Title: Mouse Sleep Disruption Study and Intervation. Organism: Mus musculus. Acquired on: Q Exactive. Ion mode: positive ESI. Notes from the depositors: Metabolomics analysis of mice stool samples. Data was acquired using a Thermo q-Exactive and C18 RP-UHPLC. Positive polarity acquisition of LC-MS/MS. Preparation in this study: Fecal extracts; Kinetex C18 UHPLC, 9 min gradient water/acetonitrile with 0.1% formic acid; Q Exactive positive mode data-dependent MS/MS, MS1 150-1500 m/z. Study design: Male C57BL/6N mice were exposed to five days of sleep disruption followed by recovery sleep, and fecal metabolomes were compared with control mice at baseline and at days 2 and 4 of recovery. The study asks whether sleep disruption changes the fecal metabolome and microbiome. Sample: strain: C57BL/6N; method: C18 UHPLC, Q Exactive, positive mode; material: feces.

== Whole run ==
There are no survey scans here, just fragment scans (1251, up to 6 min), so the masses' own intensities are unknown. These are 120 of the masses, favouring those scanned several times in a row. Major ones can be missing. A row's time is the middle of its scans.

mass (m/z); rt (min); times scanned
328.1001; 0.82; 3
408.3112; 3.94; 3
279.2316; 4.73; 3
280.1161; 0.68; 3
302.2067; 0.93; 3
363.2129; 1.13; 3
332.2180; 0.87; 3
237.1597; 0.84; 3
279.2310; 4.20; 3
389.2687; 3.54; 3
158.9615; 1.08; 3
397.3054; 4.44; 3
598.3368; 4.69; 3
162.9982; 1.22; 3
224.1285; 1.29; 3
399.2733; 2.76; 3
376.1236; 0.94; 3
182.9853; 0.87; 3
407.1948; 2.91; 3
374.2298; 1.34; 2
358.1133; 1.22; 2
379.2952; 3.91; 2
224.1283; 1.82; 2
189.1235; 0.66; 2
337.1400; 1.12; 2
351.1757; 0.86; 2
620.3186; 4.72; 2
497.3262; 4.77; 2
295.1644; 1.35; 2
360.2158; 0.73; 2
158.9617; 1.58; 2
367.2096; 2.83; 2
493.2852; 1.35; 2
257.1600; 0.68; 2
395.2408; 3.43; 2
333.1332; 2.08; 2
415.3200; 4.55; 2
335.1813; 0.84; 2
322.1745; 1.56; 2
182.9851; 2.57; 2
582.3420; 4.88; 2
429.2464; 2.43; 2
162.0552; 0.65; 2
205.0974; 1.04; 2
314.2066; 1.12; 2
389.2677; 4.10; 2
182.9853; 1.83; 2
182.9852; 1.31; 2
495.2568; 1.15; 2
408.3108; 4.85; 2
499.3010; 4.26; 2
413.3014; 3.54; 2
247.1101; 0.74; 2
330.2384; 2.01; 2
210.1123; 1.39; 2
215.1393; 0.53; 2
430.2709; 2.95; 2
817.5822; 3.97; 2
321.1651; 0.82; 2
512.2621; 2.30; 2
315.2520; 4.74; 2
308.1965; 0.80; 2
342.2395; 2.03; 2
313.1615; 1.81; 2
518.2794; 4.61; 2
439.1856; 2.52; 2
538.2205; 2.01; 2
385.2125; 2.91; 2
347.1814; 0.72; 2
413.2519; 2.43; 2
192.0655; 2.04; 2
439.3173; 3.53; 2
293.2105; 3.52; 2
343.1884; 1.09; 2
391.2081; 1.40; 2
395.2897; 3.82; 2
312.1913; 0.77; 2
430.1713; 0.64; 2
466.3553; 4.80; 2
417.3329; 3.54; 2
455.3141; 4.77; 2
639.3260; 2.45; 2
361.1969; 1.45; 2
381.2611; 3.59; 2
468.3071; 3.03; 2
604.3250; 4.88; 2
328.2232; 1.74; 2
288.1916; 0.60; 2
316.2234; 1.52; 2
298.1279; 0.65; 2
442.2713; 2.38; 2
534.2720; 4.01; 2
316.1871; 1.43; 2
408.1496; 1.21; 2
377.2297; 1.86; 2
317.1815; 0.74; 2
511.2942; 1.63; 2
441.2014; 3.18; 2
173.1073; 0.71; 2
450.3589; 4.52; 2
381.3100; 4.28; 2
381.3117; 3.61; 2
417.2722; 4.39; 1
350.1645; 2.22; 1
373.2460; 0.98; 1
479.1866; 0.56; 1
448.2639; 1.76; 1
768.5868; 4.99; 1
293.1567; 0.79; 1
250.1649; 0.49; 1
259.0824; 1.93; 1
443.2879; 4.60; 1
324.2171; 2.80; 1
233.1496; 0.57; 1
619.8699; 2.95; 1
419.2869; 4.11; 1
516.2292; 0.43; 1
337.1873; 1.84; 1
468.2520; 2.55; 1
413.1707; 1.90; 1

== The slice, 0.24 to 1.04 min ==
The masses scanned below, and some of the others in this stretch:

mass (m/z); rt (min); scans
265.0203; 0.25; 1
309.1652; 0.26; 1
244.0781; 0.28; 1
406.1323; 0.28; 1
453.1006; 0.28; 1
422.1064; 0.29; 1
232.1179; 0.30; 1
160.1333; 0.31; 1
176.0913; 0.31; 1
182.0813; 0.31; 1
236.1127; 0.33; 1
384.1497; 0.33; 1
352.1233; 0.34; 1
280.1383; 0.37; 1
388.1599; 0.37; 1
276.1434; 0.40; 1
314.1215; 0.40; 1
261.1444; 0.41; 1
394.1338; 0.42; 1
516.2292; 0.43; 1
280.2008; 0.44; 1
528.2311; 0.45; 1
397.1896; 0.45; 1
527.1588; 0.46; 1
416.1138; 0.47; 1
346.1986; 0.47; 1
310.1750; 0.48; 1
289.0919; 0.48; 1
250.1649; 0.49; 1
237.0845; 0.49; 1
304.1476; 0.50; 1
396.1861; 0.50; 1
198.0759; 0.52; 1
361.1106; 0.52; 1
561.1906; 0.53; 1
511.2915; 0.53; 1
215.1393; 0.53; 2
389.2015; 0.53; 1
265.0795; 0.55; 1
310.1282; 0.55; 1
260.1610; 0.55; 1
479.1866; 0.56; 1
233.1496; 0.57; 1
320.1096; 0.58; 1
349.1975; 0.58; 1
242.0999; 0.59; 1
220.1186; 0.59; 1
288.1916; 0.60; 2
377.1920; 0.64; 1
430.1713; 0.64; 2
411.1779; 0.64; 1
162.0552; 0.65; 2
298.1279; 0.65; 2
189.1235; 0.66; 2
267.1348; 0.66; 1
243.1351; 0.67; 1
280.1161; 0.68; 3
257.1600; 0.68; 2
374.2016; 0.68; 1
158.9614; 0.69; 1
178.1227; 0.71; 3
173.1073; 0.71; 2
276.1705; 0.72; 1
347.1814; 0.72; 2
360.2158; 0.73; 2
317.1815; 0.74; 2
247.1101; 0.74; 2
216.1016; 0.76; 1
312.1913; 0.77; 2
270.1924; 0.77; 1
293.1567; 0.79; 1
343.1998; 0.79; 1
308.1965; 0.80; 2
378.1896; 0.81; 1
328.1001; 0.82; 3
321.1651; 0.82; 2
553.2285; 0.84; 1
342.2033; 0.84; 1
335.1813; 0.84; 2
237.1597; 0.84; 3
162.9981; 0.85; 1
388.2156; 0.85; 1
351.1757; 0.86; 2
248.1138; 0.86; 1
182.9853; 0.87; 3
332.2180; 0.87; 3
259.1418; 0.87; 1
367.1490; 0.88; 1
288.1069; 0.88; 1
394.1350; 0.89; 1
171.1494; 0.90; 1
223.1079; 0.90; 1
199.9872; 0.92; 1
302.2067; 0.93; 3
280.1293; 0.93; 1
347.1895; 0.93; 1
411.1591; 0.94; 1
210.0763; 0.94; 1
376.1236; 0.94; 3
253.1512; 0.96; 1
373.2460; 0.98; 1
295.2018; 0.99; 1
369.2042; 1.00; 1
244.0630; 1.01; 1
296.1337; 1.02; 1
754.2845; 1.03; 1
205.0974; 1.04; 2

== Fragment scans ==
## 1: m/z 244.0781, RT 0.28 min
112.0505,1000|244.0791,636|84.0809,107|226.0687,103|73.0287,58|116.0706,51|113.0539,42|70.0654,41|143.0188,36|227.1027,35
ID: Composition C8H15NNaO6+; not identified further. (p = 0.94). Class: Organooxygen compounds. Possibly formed in the source.
Fragment ions:
244.0791 C8H15NNaO6+ precursor
226.0687 C8H13NNaO5+
116.0706 C5H10NO2+
84.0809 C5H10N+
73.0287 C3H5O2+
70.0654 C4H8N+

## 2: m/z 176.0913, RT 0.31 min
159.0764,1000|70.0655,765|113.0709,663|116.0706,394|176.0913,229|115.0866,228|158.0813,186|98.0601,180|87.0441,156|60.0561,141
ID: C7H14NO4+; most likely C7H13NO4 as [M+H]+. No structure assigned. (p = 0.97).
Candidates for C7H13NO4 [M+H]+, with the chance of each:
CC(CC(=O)O)NC(C)C(=O)O, p=0.24
Spermidic acid, O=C(O)CCCNCCC(=O)O, p=0.11
not listed, p=0.65
Fragment ions:
176.0913 C7H14NO4+ precursor
158.0813 C7H12NO3+
116.0706 C5H10NO2+
98.0601 C5H8NO+
87.0441 C4H7O2+
70.0655 C4H8N+

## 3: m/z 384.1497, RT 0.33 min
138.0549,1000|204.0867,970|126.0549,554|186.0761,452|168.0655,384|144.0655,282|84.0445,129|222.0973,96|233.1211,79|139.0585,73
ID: Gal.beta.1-4GlcNAc, CC(=O)NC1C(O)OC(CO)C(OC2OC(CO)C(O)C(O)C2O)C1O or a close isomer (C14H25NO11, [M+H]+). (p = 0.98). Class: Organooxygen compounds.
Candidates for C14H25NO11 [M+H]+, with the chance of each:
Gal.beta.1-4GlcNAc, CC(=O)NC1C(O)OC(CO)C(OC2OC(CO)C(O)C(O)C2O)C1O, p=0.27
Glycan Lacto-N-biose, CC(=O)NC1C(O)OC(CO)C(O)C1OC1OC(CO)C(O)C(O)C1O, p=0.14
beta-Galp-(1->6)-GlcNAcp, CC(=O)NC1C(O)OC(COC2OC(CO)C(O)C(O)C2O)C(O)C1O, p=0.07
beta-GalpNAc-(1->2)-Galp, CC(=O)NC1C(OC2C(O)OC(CO)C(O)C2O)OC(CO)C(O)C1O, p=0.03
not listed, p=0.49
Fragment ions:
222.0973 C8H16NO6+
204.0867 C8H14NO5+
186.0761 C8H12NO4+
168.0655 C8H10NO3+
144.0655 C6H10NO3+
138.0549 C7H8NO2+
126.0549 C6H8NO2+
84.0445 C4H6NO+

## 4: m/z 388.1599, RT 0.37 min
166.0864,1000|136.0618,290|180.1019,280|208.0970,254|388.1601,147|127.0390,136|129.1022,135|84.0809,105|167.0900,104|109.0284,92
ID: Composition C17H26NO9+; not identified further. (p = 0.97).
Fragment ions:
388.1601 C17H26NO9+ precursor
208.0970 C11H14NO3+
180.1019 C10H14NO2+
166.0864 C9H12NO2+
127.0390 C6H7O3+
109.0284 C6H5O2+
84.0809 C5H10N+

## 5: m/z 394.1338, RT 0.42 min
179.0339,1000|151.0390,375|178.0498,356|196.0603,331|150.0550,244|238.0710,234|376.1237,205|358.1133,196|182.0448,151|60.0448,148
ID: Tentatively CC(=O)NC1C(O)CC(O)(C(=O)O)OC1C(OC(C)=O)C(O)COC(C)=O or a related isomer (C15H23NO11, [M+H]+). (p = 0.51).
Candidates for C15H23NO11 [M+H]+, with the chance of each:
CC(=O)NC1C(O)CC(O)(C(=O)O)OC1C(OC(C)=O)C(O)COC(C)=O, p=0.37
CC(=O)NC1C(O)CC(O)(C(=O)O)OC1C(O)C(COC(C)=O)OC(C)=O, p=0.14
CC(=O)NC(C(O)CC(=O)C(=O)O)C(O)C(OC(C)=O)C(O)COC(C)=O, p=0.06
CC(=O)NC(C(O)CC(=O)C(=O)O)C(O)C(O)C(COC(C)=O)OC(C)=O, p=0.04
not listed, p=0.39
Fragment ions:
376.1237 C15H22NO10+
358.1133 C15H20NO9+
196.0603 C9H10NO4+
182.0448 C8H8NO4+
179.0339 C9H7O4+
178.0498 C9H8NO3+
151.0390 C8H7O3+
150.0550 C8H8NO2+
60.0448 C2H6NO+

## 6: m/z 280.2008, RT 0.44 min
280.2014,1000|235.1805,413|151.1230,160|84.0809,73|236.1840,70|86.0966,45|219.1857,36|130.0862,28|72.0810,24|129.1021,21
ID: Mass differences fit CH3NO to 235.1805. Fragments with one fitting formula: 151.1230 C9H15N2+, 86.0966 C5H12N+, 84.0809 C5H10N+, 72.0810 C4H10N+. Often a marker: 84.0809 (lysine or pipecolate immonium); isomers are possible. Tentative formulas, best first: C15H26N3O2+ 0.15.

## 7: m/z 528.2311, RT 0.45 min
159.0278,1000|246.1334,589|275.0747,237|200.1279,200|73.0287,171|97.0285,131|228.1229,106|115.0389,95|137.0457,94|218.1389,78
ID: Tentative composition C21H38NO14+. This scan alone may not settle the call. (p = 0.84).
Fragment ions:
275.0747 C11H15O8+
246.1334 C11H20NO5+
228.1229 C11H18NO4+
218.1389 C10H20NO4+
200.1279 C10H18NO3+
159.0278 C6H7O5+
115.0389 C5H7O3+
97.0285 C5H5O2+
73.0287 C3H5O2+

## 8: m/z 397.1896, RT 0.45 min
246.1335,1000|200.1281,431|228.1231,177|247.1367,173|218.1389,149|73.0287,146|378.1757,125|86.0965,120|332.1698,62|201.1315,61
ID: Fragments with one fitting formula: 86.0965 C5H12N+, 73.0287 C3H5O2+. Tentative formulas, best first: C18H29N4O4S+ 0.14.

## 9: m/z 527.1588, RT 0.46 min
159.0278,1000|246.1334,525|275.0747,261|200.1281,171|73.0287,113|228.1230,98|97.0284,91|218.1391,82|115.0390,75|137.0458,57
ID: Tentative composition C20H24N8NaO8+. (p = 0.75).
Fragment ions:
200.1281 C10H18NO3+
137.0458 C5H5N4O+
115.0390 C5H7O3+
97.0284 C5H5O2+
73.0287 C3H5O2+

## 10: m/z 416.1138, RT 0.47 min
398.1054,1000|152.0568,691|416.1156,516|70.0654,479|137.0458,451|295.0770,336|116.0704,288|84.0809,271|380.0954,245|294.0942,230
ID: Comes out with scan 5, and the two masses fit one molecule, C15H23NO11, as [M+H]+ there and [M+Na]+ here. From this scan alone: Mass differences fit H2O to 398.1054. Fragments with one fitting formula: 116.0704 C5H10NO2+, 84.0809 C5H10N+, 70.0654 C4H8N+. Often a marker: 84.0809 (lysine or pipecolate immonium), 70.0654 (proline immonium); isomers are possible.

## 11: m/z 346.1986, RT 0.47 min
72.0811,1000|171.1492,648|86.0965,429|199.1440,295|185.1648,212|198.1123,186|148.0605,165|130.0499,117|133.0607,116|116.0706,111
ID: Tentatively Val-Val-Glu, CC(C)C(N)C(=O)NC(C(=O)NC(CCC(=O)O)C(=O)O)C(C)C or a related isomer (C15H27N3O6, [M+H]+). (p = 0.51).
Fragment ions:
199.1440 C10H19N2O2+
198.1123 C10H16NO3+
185.1648 C10H21N2O+
171.1492 C9H19N2O+
148.0605 C5H10NO4+
133.0607 C4H9N2O3+
130.0499 C5H8NO3+
116.0706 C5H10NO2+
86.0965 C5H12N+
72.0811 C4H10N+

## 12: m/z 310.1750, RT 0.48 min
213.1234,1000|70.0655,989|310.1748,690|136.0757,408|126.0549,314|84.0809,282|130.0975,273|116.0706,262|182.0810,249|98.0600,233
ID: Tentatively Pro-Pro-Pro, O=C(O)C1CCCN1C(=O)C1CCCN1C(=O)C1CCCN1 or a related isomer (C15H23N3O4, [M+H]+). (p = 0.70). Class: Polypeptides.
Fragment ions:
310.1748 C15H24N3O4+ precursor
213.1234 C10H17N2O3+
182.0810 C9H12NO3+
136.0757 C8H10NO+
130.0975 C5H12N3O+
126.0549 C6H8NO2+
116.0706 C5H10NO2+
98.0600 C5H8NO+
84.0809 C5H10N+
70.0655 C4H8N+

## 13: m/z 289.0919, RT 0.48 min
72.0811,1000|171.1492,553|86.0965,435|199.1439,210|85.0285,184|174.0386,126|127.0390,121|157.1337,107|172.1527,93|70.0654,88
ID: Mass differences fit C6H10O5 to 127.0390. Fragments with one fitting formula: 86.0965 C5H12N+, 85.0285 C4H5O2+, 72.0811 C4H10N+, 70.0654 C4H8N+. Often a marker: 86.0965 (leucine or isoleucine immonium); isomers are possible.

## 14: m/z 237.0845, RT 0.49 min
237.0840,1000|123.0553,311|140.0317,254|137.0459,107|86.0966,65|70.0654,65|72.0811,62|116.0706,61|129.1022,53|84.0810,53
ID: Tentative composition C9H14N2NaO4+. (p = 0.74).
Fragment ions:
237.0840 C9H14N2NaO4+ precursor
140.0317 C4H7NNaO3+
129.1022 C6H13N2O+
123.0553 C6H7N2O+
116.0706 C5H10NO2+
86.0966 C5H12N+
84.0810 C5H10N+
72.0811 C4H10N+
70.0654 C4H8N+

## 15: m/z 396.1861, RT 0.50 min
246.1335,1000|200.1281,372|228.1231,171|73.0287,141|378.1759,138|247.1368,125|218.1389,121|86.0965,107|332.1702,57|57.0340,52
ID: C16H30NO10+; most likely C16H29NO10 as [M+H]+. No structure assigned. (p = 0.79).
Fragment ions:
378.1759 C16H28NO9+
332.1702 C15H26NO7+
246.1335 C11H20NO5+
228.1231 C11H18NO4+
218.1389 C10H20NO4+
200.1281 C10H18NO3+
86.0965 C5H12N+
73.0287 C3H5O2+
57.0340 C3H5O+

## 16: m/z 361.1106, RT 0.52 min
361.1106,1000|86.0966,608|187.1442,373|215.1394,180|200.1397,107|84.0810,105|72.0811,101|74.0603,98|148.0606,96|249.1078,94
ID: Fragments with one fitting formula: 86.0966 C5H12N+, 84.0810 C5H10N+, 74.0603 C3H8NO+, 72.0811 C4H10N+. Often a marker: 86.0966 (leucine or isoleucine immonium), 84.0810 (lysine or pipecolate immonium); isomers are possible.

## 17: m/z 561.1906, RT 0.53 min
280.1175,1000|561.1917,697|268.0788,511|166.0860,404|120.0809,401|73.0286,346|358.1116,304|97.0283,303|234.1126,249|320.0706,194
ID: Likely (NAG)(DAM)-None, CC(=O)NC1C(OC2C(COC(C)=O)OC(O)C(NC(C)=O)C2OC(C)C(=O)O)OC(CO)C(O)C1O or a close isomer (C21H34N2O14, [M+Na]+). (p = 0.83). Class: Organooxygen compounds.
Candidates for C21H34N2O14 [M+Na]+, with the chance of each:
(NAG)(DAM)-None, CC(=O)NC1C(OC2C(COC(C)=O)OC(O)C(NC(C)=O)C2OC(C)C(=O)O)OC(CO)C(O)C1O, p=0.21
(DAG)(NAM)-None, CC(=O)NC1C(OC2C(CO)OC(O)C(NC(C)=O)C2OC(C)C(=O)O)OC(COC(C)=O)C(O)C1O, p=0.05
not listed, p=0.74
Fragment ions:
561.1917 C21H34N2NaO14+ precursor
358.1116 C13H21NNaO9+
268.0788 C10H15NNaO6+
234.1126 C13H16NO3+
166.0860 C9H12NO2+
120.0809 C8H10N+
97.0283 C5H5O2+
73.0286 C3H5O2+

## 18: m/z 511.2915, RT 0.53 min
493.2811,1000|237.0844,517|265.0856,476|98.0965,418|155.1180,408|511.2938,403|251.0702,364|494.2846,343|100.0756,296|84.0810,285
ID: C28H39N4O5+; most likely C28H38N4O5 as [M+H]+. No structure assigned. This scan alone may not settle the call. (p = 0.89).
Fragment ions:
511.2938 C28H39N4O5+ precursor
493.2811 C28H37N4O4+
265.0856 C17H13O3+
251.0702 C16H11O3+
155.1180 C8H15N2O+
100.0756 C5H10NO+
98.0965 C6H12N+
84.0810 C5H10N+

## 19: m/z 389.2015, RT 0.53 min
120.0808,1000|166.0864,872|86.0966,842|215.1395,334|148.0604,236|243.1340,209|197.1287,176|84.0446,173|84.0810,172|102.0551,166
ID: Tentatively Leu-Glu-Gln, CC(C)CC(N)C(=O)NC(CCC(=O)O)C(=O)NC(CCC(N)=O)C(=O)O or a related isomer (C16H28N4O7, [M+H]+). (p = 0.51). Class: Polypeptides.
Fragment ions:
243.1340 C11H19N2O4+
215.1395 C10H19N2O3+
197.1287 C10H17N2O2+
166.0864 C9H12NO2+
148.0604 C5H10NO4+
120.0808 C8H10N+
102.0551 C4H8NO2+
86.0966 C5H12N+
84.0810 C5H10N+
84.0446 C4H6NO+

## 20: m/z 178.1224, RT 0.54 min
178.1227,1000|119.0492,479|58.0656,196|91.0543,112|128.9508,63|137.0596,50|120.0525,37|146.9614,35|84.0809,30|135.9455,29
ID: [M]+ of C11H16NO, probably trimethyl(phenacyl)azanium, C[N+](C)(C)CC(=O)c1ccccc1. (p = 0.74).
Candidates for C11H16NO [M]+, with the chance of each:
trimethyl(phenacyl)azanium, C[N+](C)(C)CC(=O)c1ccccc1, p=0.74
not listed, p=0.26
Fragment ions:
178.1227 C11H16NO+ precursor
119.0492 C8H7O+ (*CC(=O)c1ccccc1)
91.0543 C7H7+
84.0809 C5H10N+
58.0656 C3H8N+ dimethyliminium

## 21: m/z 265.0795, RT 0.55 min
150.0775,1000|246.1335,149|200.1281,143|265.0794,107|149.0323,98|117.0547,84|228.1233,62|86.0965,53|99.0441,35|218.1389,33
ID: [M+Na]+ of C10H14N2O5, probably Thymidine, Cc1cn(C2CC(O)C(CO)O2)c(=O)[nH]c1=O. (p = 0.70).
Candidates for C10H14N2O5 [M+Na]+, with the chance of each:
Thymidine, Cc1cn(C2CC(O)C(CO)O2)c(=O)[nH]c1=O, p=0.70
CC=C1C(=O)NC(=O)N1C1CC(O)C(CO)O1, p=0.04
CC(=O)C1=NC(=O)N(C2CC(O)C(CO)O2)C1, p=0.04
not listed, p=0.22
Fragment ions:
265.0794 C10H14N2NaO5+ precursor
149.0323 C5H6N2NaO2+
117.0547 C5H9O3+ (*C1CC(O)C(CO)O1)
86.0965 C5H12N+

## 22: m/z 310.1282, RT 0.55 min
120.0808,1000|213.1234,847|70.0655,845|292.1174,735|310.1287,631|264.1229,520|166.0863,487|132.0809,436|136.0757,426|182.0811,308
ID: Tentative composition C15H20NO6+. (p = 0.78).
Fragment ions:
310.1287 C15H20NO6+ precursor
292.1174 C15H18NO5+
264.1229 C14H18NO4+
182.0811 C9H12NO3+
166.0863 C9H12NO2+
136.0757 C8H10NO+
132.0809 C9H10N+
120.0808 C8H10N+
70.0655 C4H8N+

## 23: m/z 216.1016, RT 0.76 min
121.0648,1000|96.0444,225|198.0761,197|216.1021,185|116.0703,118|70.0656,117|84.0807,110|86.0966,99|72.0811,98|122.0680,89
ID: C13H14NO2+; most likely C13H13NO2 as [M+H]+. No structure assigned. (p = 0.82).
Fragment ions:
216.1021 C13H14NO2+ precursor
121.0648 C8H9O+
116.0703 C5H10NO2+
96.0444 C5H6NO+
84.0807 C5H10N+
70.0656 C4H8N+

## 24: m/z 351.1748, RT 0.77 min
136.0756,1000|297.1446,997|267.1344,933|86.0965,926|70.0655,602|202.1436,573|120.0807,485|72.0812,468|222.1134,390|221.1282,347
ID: C14H27N2O8+; most likely C14H26N2O8 as [M+H]+. No structure assigned. (p = 0.84). Class: Carboxylic acids and derivatives.
Candidates for C14H26N2O8 [M+H]+, with the chance of each:
CC(C)CC(NC(=O)CNCC(=O)C(O)C(O)C(O)CO)C(=O)O (in silico), p=0.10
CCC(C)C(NC(=O)CNCC(=O)C(O)C(O)C(O)CO)C(=O)O (in silico), p=0.03
not listed, p=0.87
Fragment ions:
297.1446 C14H21N2O5+
267.1344 C13H19N2O4+
222.1134 C12H16NO3+
221.1282 C12H17N2O2+
202.1436 C10H20NO3+
136.0756 C8H10NO+
120.0807 C8H10N+
86.0965 C5H12N+
72.0812 C4H10N+
70.0655 C4H8N+

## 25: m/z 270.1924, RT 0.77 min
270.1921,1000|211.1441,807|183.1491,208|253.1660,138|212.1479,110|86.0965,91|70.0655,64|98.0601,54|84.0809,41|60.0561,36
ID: Tentatively cyclo(L-Leu-Arg), CC(C)CC1NC(=O)C(CCCNC(=N)N)NC1=O or a related isomer (C12H23N5O2, [M+H]+). (p = 0.51). Class: Carboxylic acids and derivatives.
Candidates for C12H23N5O2 [M+H]+, with the chance of each:
cyclo(L-Leu-Arg), CC(C)CC1NC(=O)C(CCCNC(=N)N)NC1=O, p=0.36
CCC(C)C1NC(=O)C(CCCNC(=N)N)NC1=O (in silico), p=0.08
not listed, p=0.56
Fragment ions:
270.1921 C12H24N5O2+ precursor
253.1660 C12H21N4O2+
211.1441 C11H19N2O2+
183.1491 C10H19N2O+
98.0601 C5H8NO+
86.0965 C5H12N+
84.0809 C5H10N+
70.0655 C4H8N+

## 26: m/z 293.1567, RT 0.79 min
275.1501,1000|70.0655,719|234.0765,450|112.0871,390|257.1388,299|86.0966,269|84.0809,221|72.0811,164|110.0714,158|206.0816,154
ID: Fragments with one fitting formula: 86.0966 C5H12N+, 84.0809 C5H10N+, 72.0811 C4H10N+, 70.0655 C4H8N+. Often a marker: 86.0966 (leucine or isoleucine immonium), 84.0809 (lysine or pipecolate immonium), 70.0655 (proline immonium); isomers are possible.

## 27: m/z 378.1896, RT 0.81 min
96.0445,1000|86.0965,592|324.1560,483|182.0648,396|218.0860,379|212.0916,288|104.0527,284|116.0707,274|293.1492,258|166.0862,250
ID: Fragments with one fitting formula: 116.0707 C5H10NO2+, 86.0965 C5H12N+. Often a marker: 86.0965 (leucine or isoleucine immonium); isomers are possible.

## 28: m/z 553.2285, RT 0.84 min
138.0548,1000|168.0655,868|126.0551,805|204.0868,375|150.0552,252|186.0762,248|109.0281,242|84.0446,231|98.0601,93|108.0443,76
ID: C22H37N2O14+; most likely C22H36N2O14 as [M+H]+. No structure assigned. (p = 0.79). Class: Organooxygen compounds.
Candidates for C22H36N2O14 [M+H]+, with the chance of each:
COC(=O)C(C)OC1C(NC(C)=O)C(O)OC(COC(C)=O)C1OC1OC(CO)C(O)C(O)C1NC(C)=O (in silico), p=0.15
not listed, p=0.85
Fragment ions:
204.0868 C8H14NO5+
186.0762 C8H12NO4+
168.0655 C8H10NO3+
150.0552 C8H8NO2+
138.0548 C7H8NO2+
126.0551 C6H8NO2+
109.0281 C6H5O2+
108.0443 C6H6NO+
98.0601 C5H8NO+
84.0446 C4H6NO+

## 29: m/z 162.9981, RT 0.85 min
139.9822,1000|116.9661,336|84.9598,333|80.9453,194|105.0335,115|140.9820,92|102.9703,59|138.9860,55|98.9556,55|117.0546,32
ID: Reads as inorganic or metal-containing ion. This scan alone may not settle the call. (p = 0.78)

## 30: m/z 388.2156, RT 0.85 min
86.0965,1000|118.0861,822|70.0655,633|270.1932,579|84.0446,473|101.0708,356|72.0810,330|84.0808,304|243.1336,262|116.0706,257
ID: C16H30N5O6+; most likely C16H29N5O6 as [M+H]+. No structure assigned. This scan alone may not settle the call. (p = 0.77).
Candidates for C16H29N5O6 [M+H]+, with the chance of each:
Gln-Gln-Leu, CC(C)CC(NC(=O)C(CCC(N)=O)NC(=O)C(N)CCC(N)=O)C(=O)O, p=0.31
Gln-Gln-Ile, CCC(C)C(NC(=O)C(CCC(N)=O)NC(=O)C(N)CCC(N)=O)C(=O)O, p=0.07
not listed, p=0.62
Fragment ions:
270.1932 C12H24N5O2+
243.1336 C11H19N2O4+
118.0861 C5H12NO2+
116.0706 C5H10NO2+
101.0708 C4H9N2O+
86.0965 C5H12N+
84.0808 C5H10N+
84.0446 C4H6NO+
72.0810 C4H10N+
70.0655 C4H8N+

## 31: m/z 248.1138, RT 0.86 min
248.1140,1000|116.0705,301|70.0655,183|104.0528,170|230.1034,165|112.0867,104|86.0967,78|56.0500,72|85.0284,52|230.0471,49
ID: Tentatively Methionylproline, CSCCC(N)C(=O)N1CCCC1C(=O)O or a related isomer (C10H18N2O3S, [M+H]+). What was isolated is the M+1 isotope of that ion. (p = 0.52)

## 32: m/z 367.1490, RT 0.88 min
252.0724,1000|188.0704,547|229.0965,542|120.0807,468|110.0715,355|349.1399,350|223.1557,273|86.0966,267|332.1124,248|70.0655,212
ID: Tentatively 1-beta-D-Glucopyranosyl-L-tryptophan, NC(Cc1cn(C2OC(CO)C(O)C(O)C2O)c2ccccc12)C(=O)O or a related isomer (C17H22N2O7, [M+H]+). (p = 0.69).
Candidates for C17H22N2O7 [M+H]+, with the chance of each:
1-beta-D-Glucopyranosyl-L-tryptophan, NC(Cc1cn(C2OC(CO)C(O)C(O)C2O)c2ccccc12)C(=O)O, p=0.16
Tryptophan 2-C-mannoside, NC(Cc1c(C2OC(CO)C(O)C(O)C2O)[nH]c2ccccc12)C(=O)O, p=0.11
not listed, p=0.73
Fragment ions:
349.1399 C17H21N2O6+
332.1124 C17H18NO6+
252.0724 C11H12N2O5+•
229.0965 C13H13N2O2+
223.1557 C13H21NO2+•
188.0704 C11H10NO2+
120.0807 C8H10N+
86.0966 C5H12N+
70.0655 C4H8N+

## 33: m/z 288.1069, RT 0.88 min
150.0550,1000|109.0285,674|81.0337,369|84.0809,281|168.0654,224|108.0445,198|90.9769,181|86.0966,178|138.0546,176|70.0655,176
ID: Tentative composition C12H18NO7+. (p = 0.78).
Candidates, with the chance of each:
CC(=O)OCC1OC2OC(C)=NC2C(O)C1OC(C)=O as [M+H]+, p=0.11
CC(=O)NC1C(O)OC(COC(C)=O)C(OC(C)=O)C1O as [M+H-H2O]+ (in silico), p=0.05
CC(=O)NC1C2OCC(O2)C(OC(C)=O)C1OC(C)=O as [M+H]+, p=0.03
not listed, p=0.81
Fragment ions:
168.0654 C8H10NO3+
150.0550 C8H8NO2+
138.0546 C7H8NO2+
109.0285 C6H5O2+
108.0445 C6H6NO+
86.0966 C5H12N+
84.0809 C5H10N+
81.0337 C5H5O+
70.0655 C4H8N+

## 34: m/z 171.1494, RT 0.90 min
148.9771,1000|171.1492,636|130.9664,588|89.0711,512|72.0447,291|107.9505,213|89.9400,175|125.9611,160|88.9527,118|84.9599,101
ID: Tentative composition C9H19N2O+. Some main peaks are unassigned, so the spectrum may be mixed.

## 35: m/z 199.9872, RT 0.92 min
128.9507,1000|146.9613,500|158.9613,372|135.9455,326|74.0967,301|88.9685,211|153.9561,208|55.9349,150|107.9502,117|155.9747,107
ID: Reads as inorganic or metal-containing ion. (p = 0.80)

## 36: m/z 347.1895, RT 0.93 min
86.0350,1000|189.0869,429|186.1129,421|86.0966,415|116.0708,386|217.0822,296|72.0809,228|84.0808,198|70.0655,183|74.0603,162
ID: Tentative composition C14H27N4O6+. This scan alone may not settle the call. (p = 0.74).
Fragment ions:
217.0822 C8H13N2O5+
189.0869 C7H13N2O4+
186.1129 C9H16NO3+
116.0708 C5H10NO2+
86.0966 C5H12N+
84.0808 C5H10N+
74.0603 C3H8NO+
72.0809 C4H10N+
70.0655 C4H8N+

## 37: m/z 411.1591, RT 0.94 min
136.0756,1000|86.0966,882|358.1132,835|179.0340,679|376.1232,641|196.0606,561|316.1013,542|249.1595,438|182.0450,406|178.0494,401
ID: Tentatively CC(=O)NC1C(O)CC(O)(C(=O)O)OC1C(OC(C)=O)C(O)COC(C)=O or a related isomer (C15H23NO11, [M+NH4]+). (p = 0.51).
Candidates for C15H23NO11 [M+NH4]+, with the chance of each:
CC(=O)NC1C(O)CC(O)(C(=O)O)OC1C(OC(C)=O)C(O)COC(C)=O, p=0.18
CC(=O)NC1C(O)CC(O)(C(=O)O)OC1C(O)C(COC(C)=O)OC(C)=O, p=0.07
CC(=O)NC(C(O)CC(=O)C(=O)O)C(O)C(OC(C)=O)C(O)COC(C)=O, p=0.06
not listed, p=0.69
Fragment ions:
376.1232 C15H22NO10+
358.1132 C15H20NO9+
316.1013 C13H18NO8+
196.0606 C9H10NO4+
182.0450 C8H8NO4+
179.0340 C9H7O4+
178.0494 C9H8NO3+
136.0756 C8H10NO+
86.0966 C5H12N+

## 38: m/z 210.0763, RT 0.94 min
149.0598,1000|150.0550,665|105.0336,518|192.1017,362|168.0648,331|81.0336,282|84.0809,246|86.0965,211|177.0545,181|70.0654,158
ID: C10H12NO4+; most likely C10H11NO4 as [M+H]+. No structure assigned. (p = 0.73).
Fragment ions:
168.0648 C8H10NO3+
150.0550 C8H8NO2+
149.0598 C9H9O2+
105.0336 C7H5O+
81.0336 C5H5O+
70.0654 C4H8N+

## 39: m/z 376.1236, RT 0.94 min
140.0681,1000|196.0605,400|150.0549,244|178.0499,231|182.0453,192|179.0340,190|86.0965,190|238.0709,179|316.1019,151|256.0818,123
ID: Elutes with scan 37, and the two masses fit one molecule, C15H23NO11, as [M+NH4]+ there and [M+H-H2O]+ here. The ion is then C15H22NO10+.
Candidates, with the chance of each:
CC(=O)NC1C(O)CC(O)(C(=O)O)OC1C(OC(C)=O)C(O)COC(C)=O as [M+H-H2O]+, p=0.07
CC(=O)NC1C(OC(C)=O)CC2(O)OC1C(C(O)COC(C)=O)OC2=O as [M+H]+, p=0.06
CC(=O)NC1C(O)C=C(C(=O)O)OC1C(OC(C)=O)C(O)COC(C)=O as [M+H]+ (in silico), p=0.04
not listed, p=0.83
Fragment ions:
316.1019 C13H18NO8+
256.0818 C11H14NO6+
238.0709 C11H12NO5+
196.0605 C9H10NO4+
182.0453 C8H8NO4+
179.0340 C9H7O4+
178.0499 C9H8NO3+
150.0549 C8H8NO2+
86.0965 C5H12N+

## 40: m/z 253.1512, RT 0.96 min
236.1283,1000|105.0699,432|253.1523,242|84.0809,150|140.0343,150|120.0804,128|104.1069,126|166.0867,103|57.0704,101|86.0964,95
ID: C11H22N2NaO3+; most likely C11H22N2O3 as [M+Na]+. No structure assigned.

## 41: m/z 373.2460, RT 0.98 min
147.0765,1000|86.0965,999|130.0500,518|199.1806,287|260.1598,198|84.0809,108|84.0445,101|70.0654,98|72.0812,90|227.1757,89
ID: Tentatively Ile-Ile-Gln, CCC(C)C(N)C(=O)NC(C(=O)NC(CCC(N)=O)C(=O)O)C(C)CC or a related isomer (C17H32N4O5, [M+H]+). (p = 0.52).
Candidates for C17H32N4O5 [M+H]+, with the chance of each:
Ile-Ile-Gln, CCC(C)C(N)C(=O)NC(C(=O)NC(CCC(N)=O)C(=O)O)C(C)CC, p=0.12
Ile-Leu-Gln, CCC(C)C(N)C(=O)NC(CC(C)C)C(=O)NC(CCC(N)=O)C(=O)O, p=0.04
Leu-Leu-Gln, CC(C)CC(N)C(=O)NC(CC(C)C)C(=O)NC(CCC(N)=O)C(=O)O, p=0.03
not listed, p=0.81
Fragment ions:
260.1598 C11H22N3O4+
227.1757 C12H23N2O2+
199.1806 C11H23N2O+
147.0765 C5H11N2O3+
130.0500 C5H8NO3+
86.0965 C5H12N+
84.0809 C5H10N+
84.0445 C4H6NO+
72.0812 C4H10N+
70.0654 C4H8N+

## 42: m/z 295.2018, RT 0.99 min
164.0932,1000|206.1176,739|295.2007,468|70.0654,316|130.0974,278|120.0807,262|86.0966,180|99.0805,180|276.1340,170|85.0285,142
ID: Fragments with one fitting formula: 120.0807 C8H10N+, 86.0966 C5H12N+, 85.0285 C4H5O2+, 70.0654 C4H8N+. Often a marker: 120.0807 (phenylalanine immonium), 86.0966 (leucine or isoleucine immonium), 70.0654 (proline immonium); isomers are possible.

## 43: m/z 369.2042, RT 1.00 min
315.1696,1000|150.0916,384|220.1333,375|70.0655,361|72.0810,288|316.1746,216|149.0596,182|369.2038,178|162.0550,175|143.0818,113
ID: Fragments with one fitting formula: 72.0810 C4H10N+, 70.0655 C4H8N+. Often a marker: 70.0655 (proline immonium); isomers are possible.

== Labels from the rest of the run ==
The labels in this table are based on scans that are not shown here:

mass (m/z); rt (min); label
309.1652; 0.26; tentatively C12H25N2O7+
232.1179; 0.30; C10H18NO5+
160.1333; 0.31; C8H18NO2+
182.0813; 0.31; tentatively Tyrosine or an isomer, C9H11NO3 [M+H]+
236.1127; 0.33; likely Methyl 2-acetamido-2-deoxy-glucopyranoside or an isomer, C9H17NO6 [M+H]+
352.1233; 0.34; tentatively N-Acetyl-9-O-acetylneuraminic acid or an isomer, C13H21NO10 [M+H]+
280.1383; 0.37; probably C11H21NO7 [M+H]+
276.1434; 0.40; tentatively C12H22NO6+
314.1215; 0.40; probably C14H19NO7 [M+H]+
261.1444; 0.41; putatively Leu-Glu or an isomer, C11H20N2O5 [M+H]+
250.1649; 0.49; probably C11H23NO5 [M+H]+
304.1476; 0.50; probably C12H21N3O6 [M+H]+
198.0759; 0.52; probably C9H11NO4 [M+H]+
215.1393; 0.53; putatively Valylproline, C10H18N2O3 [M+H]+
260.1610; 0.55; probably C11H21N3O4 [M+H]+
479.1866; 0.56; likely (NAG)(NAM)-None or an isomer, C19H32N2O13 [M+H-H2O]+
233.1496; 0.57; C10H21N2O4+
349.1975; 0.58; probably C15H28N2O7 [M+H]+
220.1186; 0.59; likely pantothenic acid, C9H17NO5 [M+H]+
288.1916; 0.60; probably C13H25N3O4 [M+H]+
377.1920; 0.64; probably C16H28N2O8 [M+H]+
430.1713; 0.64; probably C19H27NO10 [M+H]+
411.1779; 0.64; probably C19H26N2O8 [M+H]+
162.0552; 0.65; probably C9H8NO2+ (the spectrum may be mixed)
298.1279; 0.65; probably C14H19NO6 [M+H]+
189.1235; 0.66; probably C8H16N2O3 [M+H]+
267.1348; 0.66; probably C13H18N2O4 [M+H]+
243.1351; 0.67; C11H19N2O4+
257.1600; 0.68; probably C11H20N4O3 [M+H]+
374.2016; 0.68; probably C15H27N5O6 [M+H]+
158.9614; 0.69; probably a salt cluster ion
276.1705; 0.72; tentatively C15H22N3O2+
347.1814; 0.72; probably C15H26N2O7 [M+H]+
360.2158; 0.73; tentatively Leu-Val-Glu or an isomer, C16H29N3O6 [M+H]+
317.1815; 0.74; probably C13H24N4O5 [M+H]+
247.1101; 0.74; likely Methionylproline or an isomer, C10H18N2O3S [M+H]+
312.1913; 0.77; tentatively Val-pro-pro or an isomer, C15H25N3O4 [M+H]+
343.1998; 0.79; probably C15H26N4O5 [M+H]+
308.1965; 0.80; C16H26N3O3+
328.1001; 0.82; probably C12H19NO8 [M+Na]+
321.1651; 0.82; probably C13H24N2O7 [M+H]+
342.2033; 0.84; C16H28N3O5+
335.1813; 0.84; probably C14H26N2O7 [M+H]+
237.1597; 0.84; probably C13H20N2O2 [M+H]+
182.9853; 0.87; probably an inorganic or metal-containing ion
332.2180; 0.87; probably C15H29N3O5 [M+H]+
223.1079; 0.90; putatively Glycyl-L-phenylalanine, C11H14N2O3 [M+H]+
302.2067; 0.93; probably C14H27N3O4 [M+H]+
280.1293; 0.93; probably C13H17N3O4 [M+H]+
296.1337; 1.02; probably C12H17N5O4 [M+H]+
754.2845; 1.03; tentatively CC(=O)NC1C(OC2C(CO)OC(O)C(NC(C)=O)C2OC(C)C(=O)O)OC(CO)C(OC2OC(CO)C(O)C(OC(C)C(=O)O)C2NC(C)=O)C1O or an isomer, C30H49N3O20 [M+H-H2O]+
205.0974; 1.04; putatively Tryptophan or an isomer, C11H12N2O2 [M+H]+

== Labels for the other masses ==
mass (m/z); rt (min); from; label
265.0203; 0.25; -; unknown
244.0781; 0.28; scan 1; C8H15NNaO6+
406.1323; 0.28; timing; probably [M+Na]+ of the molecule that gives 384.1497 (Gal.beta.1-4GlcNAc or an isomer)
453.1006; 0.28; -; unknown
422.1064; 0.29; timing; probably [M+K]+ of the molecule that gives 384.1497 (Gal.beta.1-4GlcNAc or an isomer)
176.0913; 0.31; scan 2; probably C7H13NO4 [M+H]+
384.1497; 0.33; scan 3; Gal.beta.1-4GlcNAc or an isomer, C14H25NO11 [M+H]+
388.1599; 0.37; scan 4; C17H26NO9+
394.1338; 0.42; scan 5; tentatively CC(=O)NC1C(O)CC(O)(C(=O)O)OC1C(OC(C)=O)C(O)COC(C)=O or an isomer, C15H23NO11 [M+H]+
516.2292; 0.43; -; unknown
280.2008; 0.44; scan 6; unknown
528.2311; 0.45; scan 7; tentatively C21H38NO14+
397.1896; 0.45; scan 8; unknown
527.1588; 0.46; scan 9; tentatively C20H24N8NaO8+
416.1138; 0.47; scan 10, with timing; probably [M+Na]+ of the molecule that gives 394.1338 (C15H23NO11)
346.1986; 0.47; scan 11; tentatively Val-Val-Glu or an isomer, C15H27N3O6 [M+H]+
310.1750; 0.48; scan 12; tentatively Pro-Pro-Pro or an isomer, C15H23N3O4 [M+H]+
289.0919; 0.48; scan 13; unknown
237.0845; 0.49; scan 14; tentatively C9H14N2NaO4+
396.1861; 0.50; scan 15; probably C16H29NO10 [M+H]+
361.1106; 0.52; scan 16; unknown
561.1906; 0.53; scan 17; likely (NAG)(DAM)-None or an isomer, C21H34N2O14 [M+Na]+
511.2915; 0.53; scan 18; probably C28H38N4O5 [M+H]+
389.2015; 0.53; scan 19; tentatively Leu-Glu-Gln or an isomer, C16H28N4O7 [M+H]+
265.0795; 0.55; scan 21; likely Thymidine, C10H14N2O5 [M+Na]+
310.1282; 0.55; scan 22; tentatively C15H20NO6+
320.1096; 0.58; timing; probably [M+Na]+ of the molecule that gives 298.1279 (C14H19NO6)
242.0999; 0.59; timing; probably [M+Na]+ of the molecule that gives 220.1186 (likely pantothenic acid)
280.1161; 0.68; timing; probably [M+H-H2O]+ of the molecule that gives 298.1279 (C14H19NO6)
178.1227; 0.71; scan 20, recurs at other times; likely trimethyl(phenacyl)azanium, C11H16NO [M]+ (perhaps background, or a peak's tail)
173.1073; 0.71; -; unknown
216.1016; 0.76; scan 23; probably C13H13NO2 [M+H]+
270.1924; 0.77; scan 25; tentatively cyclo(L-Leu-Arg) or an isomer, C12H23N5O2 [M+H]+
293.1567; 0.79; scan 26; unknown
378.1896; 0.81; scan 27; unknown
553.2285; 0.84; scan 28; probably C22H36N2O14 [M+H]+
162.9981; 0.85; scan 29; probably an inorganic or metal-containing ion
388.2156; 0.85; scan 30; probably C16H29N5O6 [M+H]+
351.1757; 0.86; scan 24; probably C14H26N2O8 [M+H]+
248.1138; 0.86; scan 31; perhaps an isotope peak of C10H19N2O3S+
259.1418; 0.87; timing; probably [M+Na]+ of the molecule that gives 237.1597 (C13H20N2O2)
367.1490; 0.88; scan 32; tentatively 1-beta-D-Glucopyranosyl-L-tryptophan or an isomer, C17H22N2O7 [M+H]+
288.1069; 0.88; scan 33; tentatively C12H18NO7+
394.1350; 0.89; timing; probably [M+H]+ of the molecule that gives 411.1591 (C15H23NO11)
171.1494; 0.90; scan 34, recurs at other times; tentatively C9H19N2O+ (the spectrum may be mixed) (perhaps background, or a peak's tail)
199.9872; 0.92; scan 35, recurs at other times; probably an inorganic or metal-containing ion (perhaps background, or a peak's tail)
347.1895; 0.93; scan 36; tentatively C14H27N4O6+
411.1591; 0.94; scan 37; tentatively CC(=O)NC1C(O)CC(O)(C(=O)O)OC1C(OC(C)=O)C(O)COC(C)=O or an isomer, C15H23NO11 [M+NH4]+
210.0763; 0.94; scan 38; probably C10H11NO4 [M+H]+
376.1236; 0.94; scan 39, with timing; probably [M+H-H2O]+ of the molecule that gives 411.1591 (C15H23NO11)
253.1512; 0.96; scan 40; probably C11H22N2O3 [M+Na]+
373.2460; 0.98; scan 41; tentatively Ile-Ile-Gln or an isomer, C17H32N4O5 [M+H]+
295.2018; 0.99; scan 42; unknown
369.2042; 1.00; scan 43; unknown
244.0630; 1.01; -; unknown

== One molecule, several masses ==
- At 0.33 min, 3 masses probably come from one molecule, Gal.beta.1-4GlcNAc or an isomer (C14H25NO11): 384.1497 [M+H]+, 406.1323 [M+Na]+ and 422.1064 [M+K]+.
- At 0.42 min, 2 masses probably come from one molecule, tentatively CC(=O)NC1C(O)CC(O)(C(=O)O)OC1C(OC(C)=O)C(O)COC(C)=O or an isomer (C15H23NO11): 394.1338 [M+H]+ and 416.1138 [M+Na]+.
- At 0.59 min, 2 masses probably come from one molecule, likely pantothenic acid (C9H17NO5): 220.1186 [M+H]+ and 242.0999 [M+Na]+.
- At 0.65 min, 3 masses probably come from one molecule, C14H19NO6: 298.1279 [M+H]+, 320.1096 [M+Na]+ and 280.1161 [M+H-H2O]+.
- At 0.84 min, 2 masses probably come from one molecule, C13H20N2O2: 237.1597 [M+H]+ and 259.1418 [M+Na]+.
- At 0.94 min, 3 masses probably come from one molecule, tentatively CC(=O)NC1C(O)CC(O)(C(=O)O)OC1C(OC(C)=O)C(O)COC(C)=O or an isomer (C15H23NO11): 411.1591 [M+NH4]+, 394.1350 [M+H]+ and 376.1236 [M+H-H2O]+.